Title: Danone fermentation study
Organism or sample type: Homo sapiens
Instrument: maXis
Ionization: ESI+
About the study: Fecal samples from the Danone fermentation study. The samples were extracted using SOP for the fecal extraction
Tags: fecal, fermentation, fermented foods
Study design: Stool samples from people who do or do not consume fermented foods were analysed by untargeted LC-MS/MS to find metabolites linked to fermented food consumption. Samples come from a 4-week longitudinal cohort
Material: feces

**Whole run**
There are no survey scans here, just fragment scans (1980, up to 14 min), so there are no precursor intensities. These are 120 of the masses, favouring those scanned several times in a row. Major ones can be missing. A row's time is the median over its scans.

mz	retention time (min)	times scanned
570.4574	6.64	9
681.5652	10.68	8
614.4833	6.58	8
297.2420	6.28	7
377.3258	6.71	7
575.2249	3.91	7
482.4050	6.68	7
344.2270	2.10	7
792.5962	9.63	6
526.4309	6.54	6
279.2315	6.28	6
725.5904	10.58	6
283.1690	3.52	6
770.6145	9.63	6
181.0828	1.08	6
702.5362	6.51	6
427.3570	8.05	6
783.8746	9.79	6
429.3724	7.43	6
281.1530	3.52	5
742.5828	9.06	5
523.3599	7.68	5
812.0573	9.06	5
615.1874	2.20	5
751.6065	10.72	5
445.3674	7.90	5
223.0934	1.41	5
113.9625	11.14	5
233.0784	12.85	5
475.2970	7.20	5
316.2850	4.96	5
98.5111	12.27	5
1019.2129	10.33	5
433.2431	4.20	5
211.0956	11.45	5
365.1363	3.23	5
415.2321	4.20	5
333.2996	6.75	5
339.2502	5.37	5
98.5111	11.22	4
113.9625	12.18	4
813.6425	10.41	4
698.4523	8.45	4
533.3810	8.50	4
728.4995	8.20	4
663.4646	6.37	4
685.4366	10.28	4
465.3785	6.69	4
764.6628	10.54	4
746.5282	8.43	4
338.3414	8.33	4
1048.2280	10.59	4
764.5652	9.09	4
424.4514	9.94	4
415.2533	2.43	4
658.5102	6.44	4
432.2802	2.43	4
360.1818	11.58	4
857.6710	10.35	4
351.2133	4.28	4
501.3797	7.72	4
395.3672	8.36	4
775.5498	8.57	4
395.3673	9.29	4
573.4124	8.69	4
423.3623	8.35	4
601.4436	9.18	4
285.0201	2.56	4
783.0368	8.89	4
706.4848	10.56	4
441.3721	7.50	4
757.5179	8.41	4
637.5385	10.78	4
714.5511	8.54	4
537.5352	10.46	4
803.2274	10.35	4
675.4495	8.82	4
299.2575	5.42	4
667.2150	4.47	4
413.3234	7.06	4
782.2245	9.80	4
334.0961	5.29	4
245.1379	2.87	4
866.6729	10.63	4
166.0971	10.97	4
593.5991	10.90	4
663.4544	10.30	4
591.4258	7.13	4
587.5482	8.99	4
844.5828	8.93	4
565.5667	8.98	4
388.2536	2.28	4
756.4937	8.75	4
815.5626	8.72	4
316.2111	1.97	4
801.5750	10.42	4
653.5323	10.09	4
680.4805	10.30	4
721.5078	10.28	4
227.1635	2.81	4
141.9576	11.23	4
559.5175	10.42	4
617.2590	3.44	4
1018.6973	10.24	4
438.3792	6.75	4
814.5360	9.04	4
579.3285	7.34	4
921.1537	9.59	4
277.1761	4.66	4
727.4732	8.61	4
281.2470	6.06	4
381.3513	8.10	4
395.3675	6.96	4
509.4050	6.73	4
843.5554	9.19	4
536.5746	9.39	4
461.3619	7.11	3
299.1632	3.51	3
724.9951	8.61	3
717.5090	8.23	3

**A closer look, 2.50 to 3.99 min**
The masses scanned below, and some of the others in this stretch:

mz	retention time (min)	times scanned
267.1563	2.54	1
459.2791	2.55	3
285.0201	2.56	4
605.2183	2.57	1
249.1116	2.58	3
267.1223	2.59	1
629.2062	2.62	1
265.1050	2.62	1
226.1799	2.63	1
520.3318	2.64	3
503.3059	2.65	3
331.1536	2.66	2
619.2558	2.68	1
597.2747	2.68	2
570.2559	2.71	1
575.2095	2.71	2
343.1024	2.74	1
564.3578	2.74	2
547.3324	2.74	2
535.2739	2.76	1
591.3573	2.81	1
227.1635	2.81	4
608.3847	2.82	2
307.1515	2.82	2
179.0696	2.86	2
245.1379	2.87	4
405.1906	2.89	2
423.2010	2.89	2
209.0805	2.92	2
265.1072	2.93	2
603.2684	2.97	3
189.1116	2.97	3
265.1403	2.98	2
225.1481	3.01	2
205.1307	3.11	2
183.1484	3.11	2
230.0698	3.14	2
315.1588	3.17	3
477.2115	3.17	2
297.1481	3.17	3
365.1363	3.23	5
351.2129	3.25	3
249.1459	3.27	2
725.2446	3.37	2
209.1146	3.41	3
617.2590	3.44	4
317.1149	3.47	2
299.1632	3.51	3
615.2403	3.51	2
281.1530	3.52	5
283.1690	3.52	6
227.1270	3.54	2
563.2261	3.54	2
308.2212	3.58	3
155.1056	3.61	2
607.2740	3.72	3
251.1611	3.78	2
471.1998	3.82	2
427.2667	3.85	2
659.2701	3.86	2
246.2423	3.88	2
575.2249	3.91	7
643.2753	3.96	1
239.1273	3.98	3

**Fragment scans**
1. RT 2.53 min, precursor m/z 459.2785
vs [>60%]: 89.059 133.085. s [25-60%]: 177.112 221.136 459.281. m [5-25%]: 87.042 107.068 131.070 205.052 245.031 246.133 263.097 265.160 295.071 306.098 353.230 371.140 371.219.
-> Composition C20H43O11+; not identified further.

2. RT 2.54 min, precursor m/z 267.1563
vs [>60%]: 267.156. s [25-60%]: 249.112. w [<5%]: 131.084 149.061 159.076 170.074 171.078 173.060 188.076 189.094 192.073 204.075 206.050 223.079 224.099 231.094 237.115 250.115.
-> Composition C13H24NaO4+; not identified further. A better scan would help confirm this.

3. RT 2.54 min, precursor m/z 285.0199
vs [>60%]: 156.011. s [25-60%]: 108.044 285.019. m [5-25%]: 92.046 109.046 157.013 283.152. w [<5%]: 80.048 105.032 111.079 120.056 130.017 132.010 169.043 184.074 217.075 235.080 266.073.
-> Likely Sulfachloropyridazine, Nc1ccc(S(=O)(=O)Nc2ccc(Cl)nn2)cc1 (C10H9ClN4O2S, [M+H]+). Estimated probability 0.72. Class: Benzene and substituted derivatives.
Fragment ions:
108.044 C6H6NO+
156.011 C6H6NO2S+ from *S(=O)(=O)c1ccc(N)cc1
285.019 C10H10ClN4O2S+ (precursor)
Candidates for C10H9ClN4O2S [M+H]+, with the chance of each:
Sulfachloropyridazine, Nc1ccc(S(=O)(=O)Nc2ccc(Cl)nn2)cc1: 0.72
Sulfaclozine, Nc1ccc(S(=O)(=O)Nc2cncc(Cl)n2)cc1: 0.09
other: 0.19

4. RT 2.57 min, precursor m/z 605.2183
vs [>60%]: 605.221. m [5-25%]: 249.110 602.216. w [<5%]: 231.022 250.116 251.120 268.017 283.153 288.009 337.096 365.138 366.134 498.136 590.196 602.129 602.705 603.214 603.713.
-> Ion formula probably C28H38NaO13+. A better scan would help confirm this.

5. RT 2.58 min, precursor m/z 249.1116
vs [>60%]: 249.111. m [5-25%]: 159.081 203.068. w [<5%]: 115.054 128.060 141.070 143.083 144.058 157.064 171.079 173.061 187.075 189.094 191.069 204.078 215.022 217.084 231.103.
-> Composition C14H17O4+; not identified further.

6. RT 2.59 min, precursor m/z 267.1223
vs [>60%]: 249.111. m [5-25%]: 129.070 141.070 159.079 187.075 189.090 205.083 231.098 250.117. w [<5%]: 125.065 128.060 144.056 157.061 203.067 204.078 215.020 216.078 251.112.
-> C14H19O5+; most likely C14H18O5 as [M+H]+. No structure assigned. A better scan would help confirm this. Estimated probability 0.91.
Fragment ions:
129.070 C10H9+
141.070 C11H9+
187.075 C12H11O2+
189.090 C12H13O2+
249.111 C14H17O4+

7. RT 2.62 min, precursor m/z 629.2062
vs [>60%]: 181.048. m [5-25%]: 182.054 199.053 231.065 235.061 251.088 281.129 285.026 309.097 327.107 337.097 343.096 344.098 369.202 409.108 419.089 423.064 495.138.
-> Composition C28H37O16+; not identified further. A better scan would help confirm this.

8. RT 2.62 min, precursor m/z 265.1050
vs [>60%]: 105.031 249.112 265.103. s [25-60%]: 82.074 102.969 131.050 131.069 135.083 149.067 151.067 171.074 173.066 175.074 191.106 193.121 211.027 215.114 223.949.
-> Ion formula probably C12H18NaO5+. A better scan would help confirm this.

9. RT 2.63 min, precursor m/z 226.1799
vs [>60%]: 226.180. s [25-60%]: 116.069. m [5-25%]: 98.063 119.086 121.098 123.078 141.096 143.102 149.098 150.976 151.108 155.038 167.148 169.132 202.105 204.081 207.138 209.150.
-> Ion formula probably C13H24NO2+.

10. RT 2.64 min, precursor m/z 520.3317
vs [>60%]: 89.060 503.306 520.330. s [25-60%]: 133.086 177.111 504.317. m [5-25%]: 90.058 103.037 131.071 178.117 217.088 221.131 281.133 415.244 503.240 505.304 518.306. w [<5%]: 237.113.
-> Likely undecaethylene glycol, OCCOCCOCCOCCOCCOCCOCCOCCOCCOCCOCCO (C22H46O12, [M+NH4]+). Estimated probability 0.82. Class: Organooxygen compounds.
Fragment ions:
89.060 C4H9O2+ from *CCOCCO
131.071 C6H11O3+
133.086 C6H13O3+ from *CCOCCOCCO
177.111 C8H17O4+ from *CCOCCOCCOCCO
221.131 C17H17+
237.113 C13H17O4+
503.306 C22H47O12+
520.330 C22H50NO12+ (precursor)
Candidates for C22H46O12 [M+NH4]+, with the chance of each:
undecaethylene glycol, OCCOCCOCCOCCOCCOCCOCCOCCOCCOCCOCCO: 0.82
other: 0.18

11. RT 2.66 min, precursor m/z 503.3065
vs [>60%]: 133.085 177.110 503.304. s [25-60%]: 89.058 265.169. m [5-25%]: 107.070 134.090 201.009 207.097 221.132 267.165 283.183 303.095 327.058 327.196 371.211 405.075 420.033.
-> Elutes with scan 10, and together they fit one molecule, C22H46O12, as [M+NH4]+ there and [M+H]+ here. Likely undecaethylene glycol, OCCOCCOCCOCCOCCOCCOCCOCCOCCOCCOCCO (C22H46O12, [M+H]+).

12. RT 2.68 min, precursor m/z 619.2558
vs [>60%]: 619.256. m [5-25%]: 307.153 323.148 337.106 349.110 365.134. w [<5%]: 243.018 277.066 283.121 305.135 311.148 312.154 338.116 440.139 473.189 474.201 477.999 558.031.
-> C26H44NaO15+; most likely C26H44O15 as [M+Na]+. No structure assigned. Another ion of the same compound would help confirm this. Estimated probability 0.88.
Fragment ions:
277.066 C12H14NaO6+
305.135 C15H22NaO5+
323.148 C17H23O6+
349.110 C12H22NaO10+
473.189 C18H33O14+
619.256 C26H44NaO15+ (precursor)

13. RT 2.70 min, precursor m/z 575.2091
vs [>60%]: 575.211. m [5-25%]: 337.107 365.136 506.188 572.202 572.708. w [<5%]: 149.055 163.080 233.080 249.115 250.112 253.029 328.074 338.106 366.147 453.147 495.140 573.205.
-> Ion formula probably C27H36NaO12+. A better scan would help confirm this.

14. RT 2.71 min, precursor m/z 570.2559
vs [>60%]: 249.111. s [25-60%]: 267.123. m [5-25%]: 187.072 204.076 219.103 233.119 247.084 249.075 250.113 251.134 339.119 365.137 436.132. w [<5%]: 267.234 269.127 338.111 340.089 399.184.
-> [M+NH4]+ of C27H36O12; probably Lyoniside, COc1cc(C2c3c(cc(OC)c(O)c3OC)CC(CO)C2COC2OCC(O)C(O)C2O)cc(OC)c1O or a near isomer. Estimated probability 0.75. Class: Lignan glycosides.
Fragment ions:
249.075 C13H13O5+
249.111 C14H17O4+
267.123 C14H19O5+
399.184 C16H31O11+
Candidates for C27H36O12 [M+NH4]+, with the chance of each:
Lyoniside, COc1cc(C2c3c(cc(OC)c(O)c3OC)CC(CO)C2COC2OCC(O)C(O)C2O)cc(OC)c1O: 0.13
COc1cc(C2c3c(cc(OC)c(OC4OCC(O)C(O)C4O)c3OC)CC(CO)C2CO)cc(OC)c1O: 0.07
other: 0.80

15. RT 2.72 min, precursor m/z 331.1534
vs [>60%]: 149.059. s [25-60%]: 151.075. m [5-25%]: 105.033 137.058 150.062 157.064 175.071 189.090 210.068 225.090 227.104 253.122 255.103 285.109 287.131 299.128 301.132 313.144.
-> C19H23O5+; most likely C19H22O5 as [M+H]+. No structure assigned. Estimated probability 0.84.
Fragment ions:
105.033 C7H5O+
149.059 C9H9O2+
151.075 C9H11O2+
157.064 C11H9O+
189.090 C12H13O2+
225.090 C15H13O2+
253.122 C17H17O2+
299.128 C18H19O4+
313.144 C19H21O4+

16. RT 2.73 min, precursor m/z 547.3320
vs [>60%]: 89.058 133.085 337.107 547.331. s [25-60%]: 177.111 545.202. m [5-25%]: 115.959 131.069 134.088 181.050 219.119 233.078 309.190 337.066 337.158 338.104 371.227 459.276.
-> Composition C24H51O13+; not identified further. A better scan would help confirm this.

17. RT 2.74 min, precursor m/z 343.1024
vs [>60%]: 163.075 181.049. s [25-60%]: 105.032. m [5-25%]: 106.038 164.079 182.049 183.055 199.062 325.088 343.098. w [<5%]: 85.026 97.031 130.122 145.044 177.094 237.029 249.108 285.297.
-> Ion formula probably C15H19O9+. A better scan would help confirm this. Estimated probability 0.81.
Fragment ions:
163.075 C10H11O2+
181.049 C9H9O4+
343.098 C15H19O9+ (precursor)

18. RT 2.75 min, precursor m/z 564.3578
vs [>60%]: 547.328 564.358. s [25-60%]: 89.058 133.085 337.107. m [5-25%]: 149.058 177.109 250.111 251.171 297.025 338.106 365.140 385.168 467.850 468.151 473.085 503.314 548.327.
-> Likely dodecaethylene glycol, OCCOCCOCCOCCOCCOCCOCCOCCOCCOCCOCCOCCO (C24H50O13, [M+NH4]+). A better scan would help confirm this. Estimated probability 0.78.
Fragment ions:
133.085 C6H13O3+ from *CCOCCOCCO
547.328 C24H51O13+
548.327 C23H50NO13+
564.358 C24H54NO13+ (precursor)
Candidates for C24H50O13 [M+NH4]+, with the chance of each:
dodecaethylene glycol, OCCOCCOCCOCCOCCOCCOCCOCCOCCOCCOCCOCCO: 0.78
other: 0.22

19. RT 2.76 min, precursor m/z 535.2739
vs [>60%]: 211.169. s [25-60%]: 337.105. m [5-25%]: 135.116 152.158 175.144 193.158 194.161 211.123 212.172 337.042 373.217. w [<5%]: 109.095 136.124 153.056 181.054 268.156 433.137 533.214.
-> C25H43O12+; most likely C25H42O12 as [M+H]+. No structure assigned. Estimated probability 0.84. Class: Fatty Acyls.
Fragment ions:
135.116 C10H15+
193.158 C13H21O+
211.169 C13H23O2+
Candidates for C25H42O12 [M+H]+, with the chance of each:
CC1=C(CCC(C)OC2OC(COC3OC(CO)C(O)C(O)C3O)C(O)C(O)C2O)C(C)(C)CCC1=O (in silico): 0.09
CC1=CC(=O)CC(C)(C)C1CCC(C)OC1OC(CO)C(OC2OC(CO)C(O)C(O)C2O)C(O)C1O: 0.06
other: 0.85

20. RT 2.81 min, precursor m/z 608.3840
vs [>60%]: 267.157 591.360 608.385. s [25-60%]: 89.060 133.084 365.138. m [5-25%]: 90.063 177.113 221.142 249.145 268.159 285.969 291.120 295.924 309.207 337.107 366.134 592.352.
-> Composition C26H58NO14+; not identified further. A better scan would help confirm this.

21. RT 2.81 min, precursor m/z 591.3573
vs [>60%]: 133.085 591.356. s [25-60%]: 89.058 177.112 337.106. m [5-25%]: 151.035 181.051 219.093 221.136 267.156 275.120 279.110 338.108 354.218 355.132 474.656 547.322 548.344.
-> Likely HO-PEG13-OH, OCCOCCOCCOCCOCCOCCOCCOCCOCCOCCOCCOCCOCCO (C26H54O14, [M+H]+). Estimated probability 0.83. Class: Organooxygen compounds.
Fragment ions:
133.085 C6H13O3+ from *CCOCCOCCO
177.112 C8H17O4+ from *CCOCCOCCOCCO
591.356 C26H55O14+ (precursor)
Candidates for C26H54O14 [M+H]+, with the chance of each:
HO-PEG13-OH, OCCOCCOCCOCCOCCOCCOCCOCCOCCOCCOCCOCCOCCO: 0.83
other: 0.17

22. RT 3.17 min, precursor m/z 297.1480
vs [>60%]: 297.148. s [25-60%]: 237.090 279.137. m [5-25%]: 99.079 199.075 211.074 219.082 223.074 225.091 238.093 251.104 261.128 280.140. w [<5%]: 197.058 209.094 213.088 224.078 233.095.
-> C19H21O3+; most likely C19H20O3 as [M+H]+. No structure assigned. Estimated probability 0.93.
Fragment ions:
199.075 C13H11O2+
211.074 C14H11O2+
223.074 C15H11O2+
225.091 C15H13O2+
233.095 C17H13O+
237.090 C16H13O2+
261.128 C19H17O+
279.137 C19H19O2+
297.148 C19H21O3+ (precursor)

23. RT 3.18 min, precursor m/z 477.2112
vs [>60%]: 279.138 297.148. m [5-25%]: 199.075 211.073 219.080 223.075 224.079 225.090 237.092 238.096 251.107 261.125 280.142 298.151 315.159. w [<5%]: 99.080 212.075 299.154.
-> C25H33O9+; most likely C25H32O9 as [M+H]+. No structure assigned. Estimated probability 0.98.
Fragment ions:
99.080 C6H11O+
199.075 C13H11O2+
219.080 C16H11O+
223.075 C15H11O2+
225.090 C15H13O2+
237.092 C16H13O2+
251.107 C17H15O2+
279.138 C19H19O2+
297.148 C19H21O3+
315.159 C19H23O4+

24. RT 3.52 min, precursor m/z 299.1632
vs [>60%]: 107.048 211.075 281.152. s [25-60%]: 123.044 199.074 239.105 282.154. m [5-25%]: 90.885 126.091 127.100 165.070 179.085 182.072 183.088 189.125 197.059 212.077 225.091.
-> Ion formula probably C19H23O3+. Estimated probability 0.84.
Fragment ions:
107.048 C7H7O+
123.044 C7H7O2+
165.070 C13H9+
179.085 C14H11+
182.072 C13H10O+•
197.059 C13H9O2+
211.075 C14H11O2+
225.091 C15H13O2+
239.105 C16H15O2+
281.152 C19H21O2+

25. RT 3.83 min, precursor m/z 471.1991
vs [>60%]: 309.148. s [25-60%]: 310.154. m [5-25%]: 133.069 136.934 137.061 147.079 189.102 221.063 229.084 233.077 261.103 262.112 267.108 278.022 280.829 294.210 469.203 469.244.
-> Composition C24H32NaO8+; not identified further. Estimated probability 0.92.
Fragment ions:
147.079 C10H11O+
221.063 C6H14NaO7+
229.084 C12H14NaO3+
233.077 C11H14NaO4+
267.108 C10H19O8+
309.148 C20H21O3+

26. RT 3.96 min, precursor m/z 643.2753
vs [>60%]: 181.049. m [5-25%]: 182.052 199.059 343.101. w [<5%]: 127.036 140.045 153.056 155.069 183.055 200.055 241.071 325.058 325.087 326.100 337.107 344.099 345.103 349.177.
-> Composition C34H43O12+; not identified further. Estimated probability 0.97. Class: Tannins.
Fragment ions:
181.049 C9H9O4+
199.059 C9H11O5+
325.087 C22H13O3+
343.101 C15H19O9+

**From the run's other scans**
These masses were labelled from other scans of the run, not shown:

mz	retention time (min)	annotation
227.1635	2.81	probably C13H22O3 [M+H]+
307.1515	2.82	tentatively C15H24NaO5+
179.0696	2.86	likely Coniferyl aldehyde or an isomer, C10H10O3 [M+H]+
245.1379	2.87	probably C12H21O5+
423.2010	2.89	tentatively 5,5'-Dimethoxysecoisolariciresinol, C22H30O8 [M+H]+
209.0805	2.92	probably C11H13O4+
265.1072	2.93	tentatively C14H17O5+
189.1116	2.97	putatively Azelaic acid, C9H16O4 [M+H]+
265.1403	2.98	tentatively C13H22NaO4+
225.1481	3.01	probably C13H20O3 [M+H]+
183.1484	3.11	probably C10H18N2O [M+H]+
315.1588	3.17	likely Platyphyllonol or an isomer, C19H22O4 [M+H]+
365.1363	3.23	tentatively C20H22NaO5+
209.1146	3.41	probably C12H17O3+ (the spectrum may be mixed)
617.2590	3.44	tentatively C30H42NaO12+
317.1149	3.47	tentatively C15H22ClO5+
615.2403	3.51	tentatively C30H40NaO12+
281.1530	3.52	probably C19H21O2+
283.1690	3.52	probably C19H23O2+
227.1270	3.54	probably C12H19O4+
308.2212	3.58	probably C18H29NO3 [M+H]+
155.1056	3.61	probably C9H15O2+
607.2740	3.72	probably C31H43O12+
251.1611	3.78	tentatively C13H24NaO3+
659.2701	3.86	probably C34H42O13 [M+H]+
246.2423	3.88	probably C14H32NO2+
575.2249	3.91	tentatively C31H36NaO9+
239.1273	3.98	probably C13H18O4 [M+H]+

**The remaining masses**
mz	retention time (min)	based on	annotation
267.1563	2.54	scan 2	probably C13H24NaO4+
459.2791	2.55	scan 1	probably C20H43O11+, in a PEG-type series, so probably a contaminant
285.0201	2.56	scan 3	likely Sulfachloropyridazine, C10H9ClN4O2S [M+H]+, often an added standard
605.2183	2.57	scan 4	tentatively C28H38NaO13+
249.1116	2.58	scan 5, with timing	probably [M+H-H2O]+ of the molecule that gives 267.1223 (C14H18O5)
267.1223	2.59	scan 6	probably C14H18O5 [M+H]+
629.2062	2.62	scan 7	probably C28H37O16+
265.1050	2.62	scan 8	tentatively C12H18NaO5+
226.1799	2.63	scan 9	tentatively C13H24NO2+
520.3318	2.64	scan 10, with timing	probably [M+NH4]+ of the molecule that gives 503.3059 (likely undecaethylene glycol), usually a lab contaminant
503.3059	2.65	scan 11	likely undecaethylene glycol, C22H46O12 [M+H]+, usually a lab contaminant
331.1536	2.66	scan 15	probably C19H22O5 [M+H]+
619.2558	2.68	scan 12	probably C26H44O15 [M+Na]+
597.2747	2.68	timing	probably [M+H]+ of the molecule that gives 619.2558 (C26H44O15)
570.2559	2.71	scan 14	likely Lyoniside or an isomer, C27H36O12 [M+NH4]+
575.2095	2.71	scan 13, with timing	probably [M+Na]+ of the molecule that gives 570.2559 (likely Lyoniside or an isomer)
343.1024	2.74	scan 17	tentatively C15H19O9+
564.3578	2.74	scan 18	likely dodecaethylene glycol, C24H50O13 [M+NH4]+, usually a lab contaminant
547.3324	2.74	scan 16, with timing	probably [M+H]+ of the molecule that gives 564.3578 (likely dodecaethylene glycol), usually a lab contaminant
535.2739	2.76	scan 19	probably C25H42O12 [M+H]+
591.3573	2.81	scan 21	likely HO-PEG13-OH, C26H54O14 [M+H]+, usually a lab contaminant
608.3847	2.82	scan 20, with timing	probably [M+NH4]+ of the molecule that gives 591.3573 (likely HO-PEG13-OH), usually a lab contaminant
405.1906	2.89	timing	probably [M+H-H2O]+ of the molecule that gives 423.2010 (tentatively 5,5'-Dimethoxysecoisolariciresinol)
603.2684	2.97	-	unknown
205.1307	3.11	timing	probably [M+Na]+ of the molecule that gives 183.1484 (C10H18N2O)
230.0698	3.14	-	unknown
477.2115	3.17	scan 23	probably C25H32O9 [M+H]+
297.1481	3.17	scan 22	probably C19H20O3 [M+H]+
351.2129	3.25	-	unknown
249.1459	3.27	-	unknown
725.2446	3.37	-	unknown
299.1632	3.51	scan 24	tentatively C19H23O3+
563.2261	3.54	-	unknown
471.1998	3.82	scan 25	C24H32NaO8+
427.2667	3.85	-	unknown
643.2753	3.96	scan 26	C34H43O12+

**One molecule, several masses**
- At 2.59 min, 2 masses probably come from one molecule, C14H18O5: 267.1223 [M+H]+ and 249.1116 [M+H-H2O]+.
- At 2.65 min, 2 masses probably come from one molecule, likely undecaethylene glycol (C22H46O12), usually a lab contaminant: 503.3059 [M+H]+ and 520.3318 [M+NH4]+.
- At 2.68 min, 2 masses probably come from one molecule, C26H44O15: 619.2558 [M+Na]+ and 597.2747 [M+H]+.
- At 2.71 min, 2 masses probably come from one molecule, likely Lyoniside or an isomer (C27H36O12): 570.2559 [M+NH4]+ and 575.2095 [M+Na]+.
- At 2.74 min, 2 masses probably come from one molecule, likely dodecaethylene glycol (C24H50O13), usually a lab contaminant: 564.3578 [M+NH4]+ and 547.3324 [M+H]+.
- At 2.81 min, 2 masses probably come from one molecule, likely HO-PEG13-OH (C26H54O14), usually a lab contaminant: 591.3573 [M+H]+ and 608.3847 [M+NH4]+.
- At 2.89 min, 2 masses probably come from one molecule, tentatively 5,5'-Dimethoxysecoisolariciresinol (C22H30O8): 423.2010 [M+H]+ and 405.1906 [M+H-H2O]+.
- At 3.11 min, 2 masses probably come from one molecule, C10H18N2O: 183.1484 [M+H]+ and 205.1307 [M+Na]+.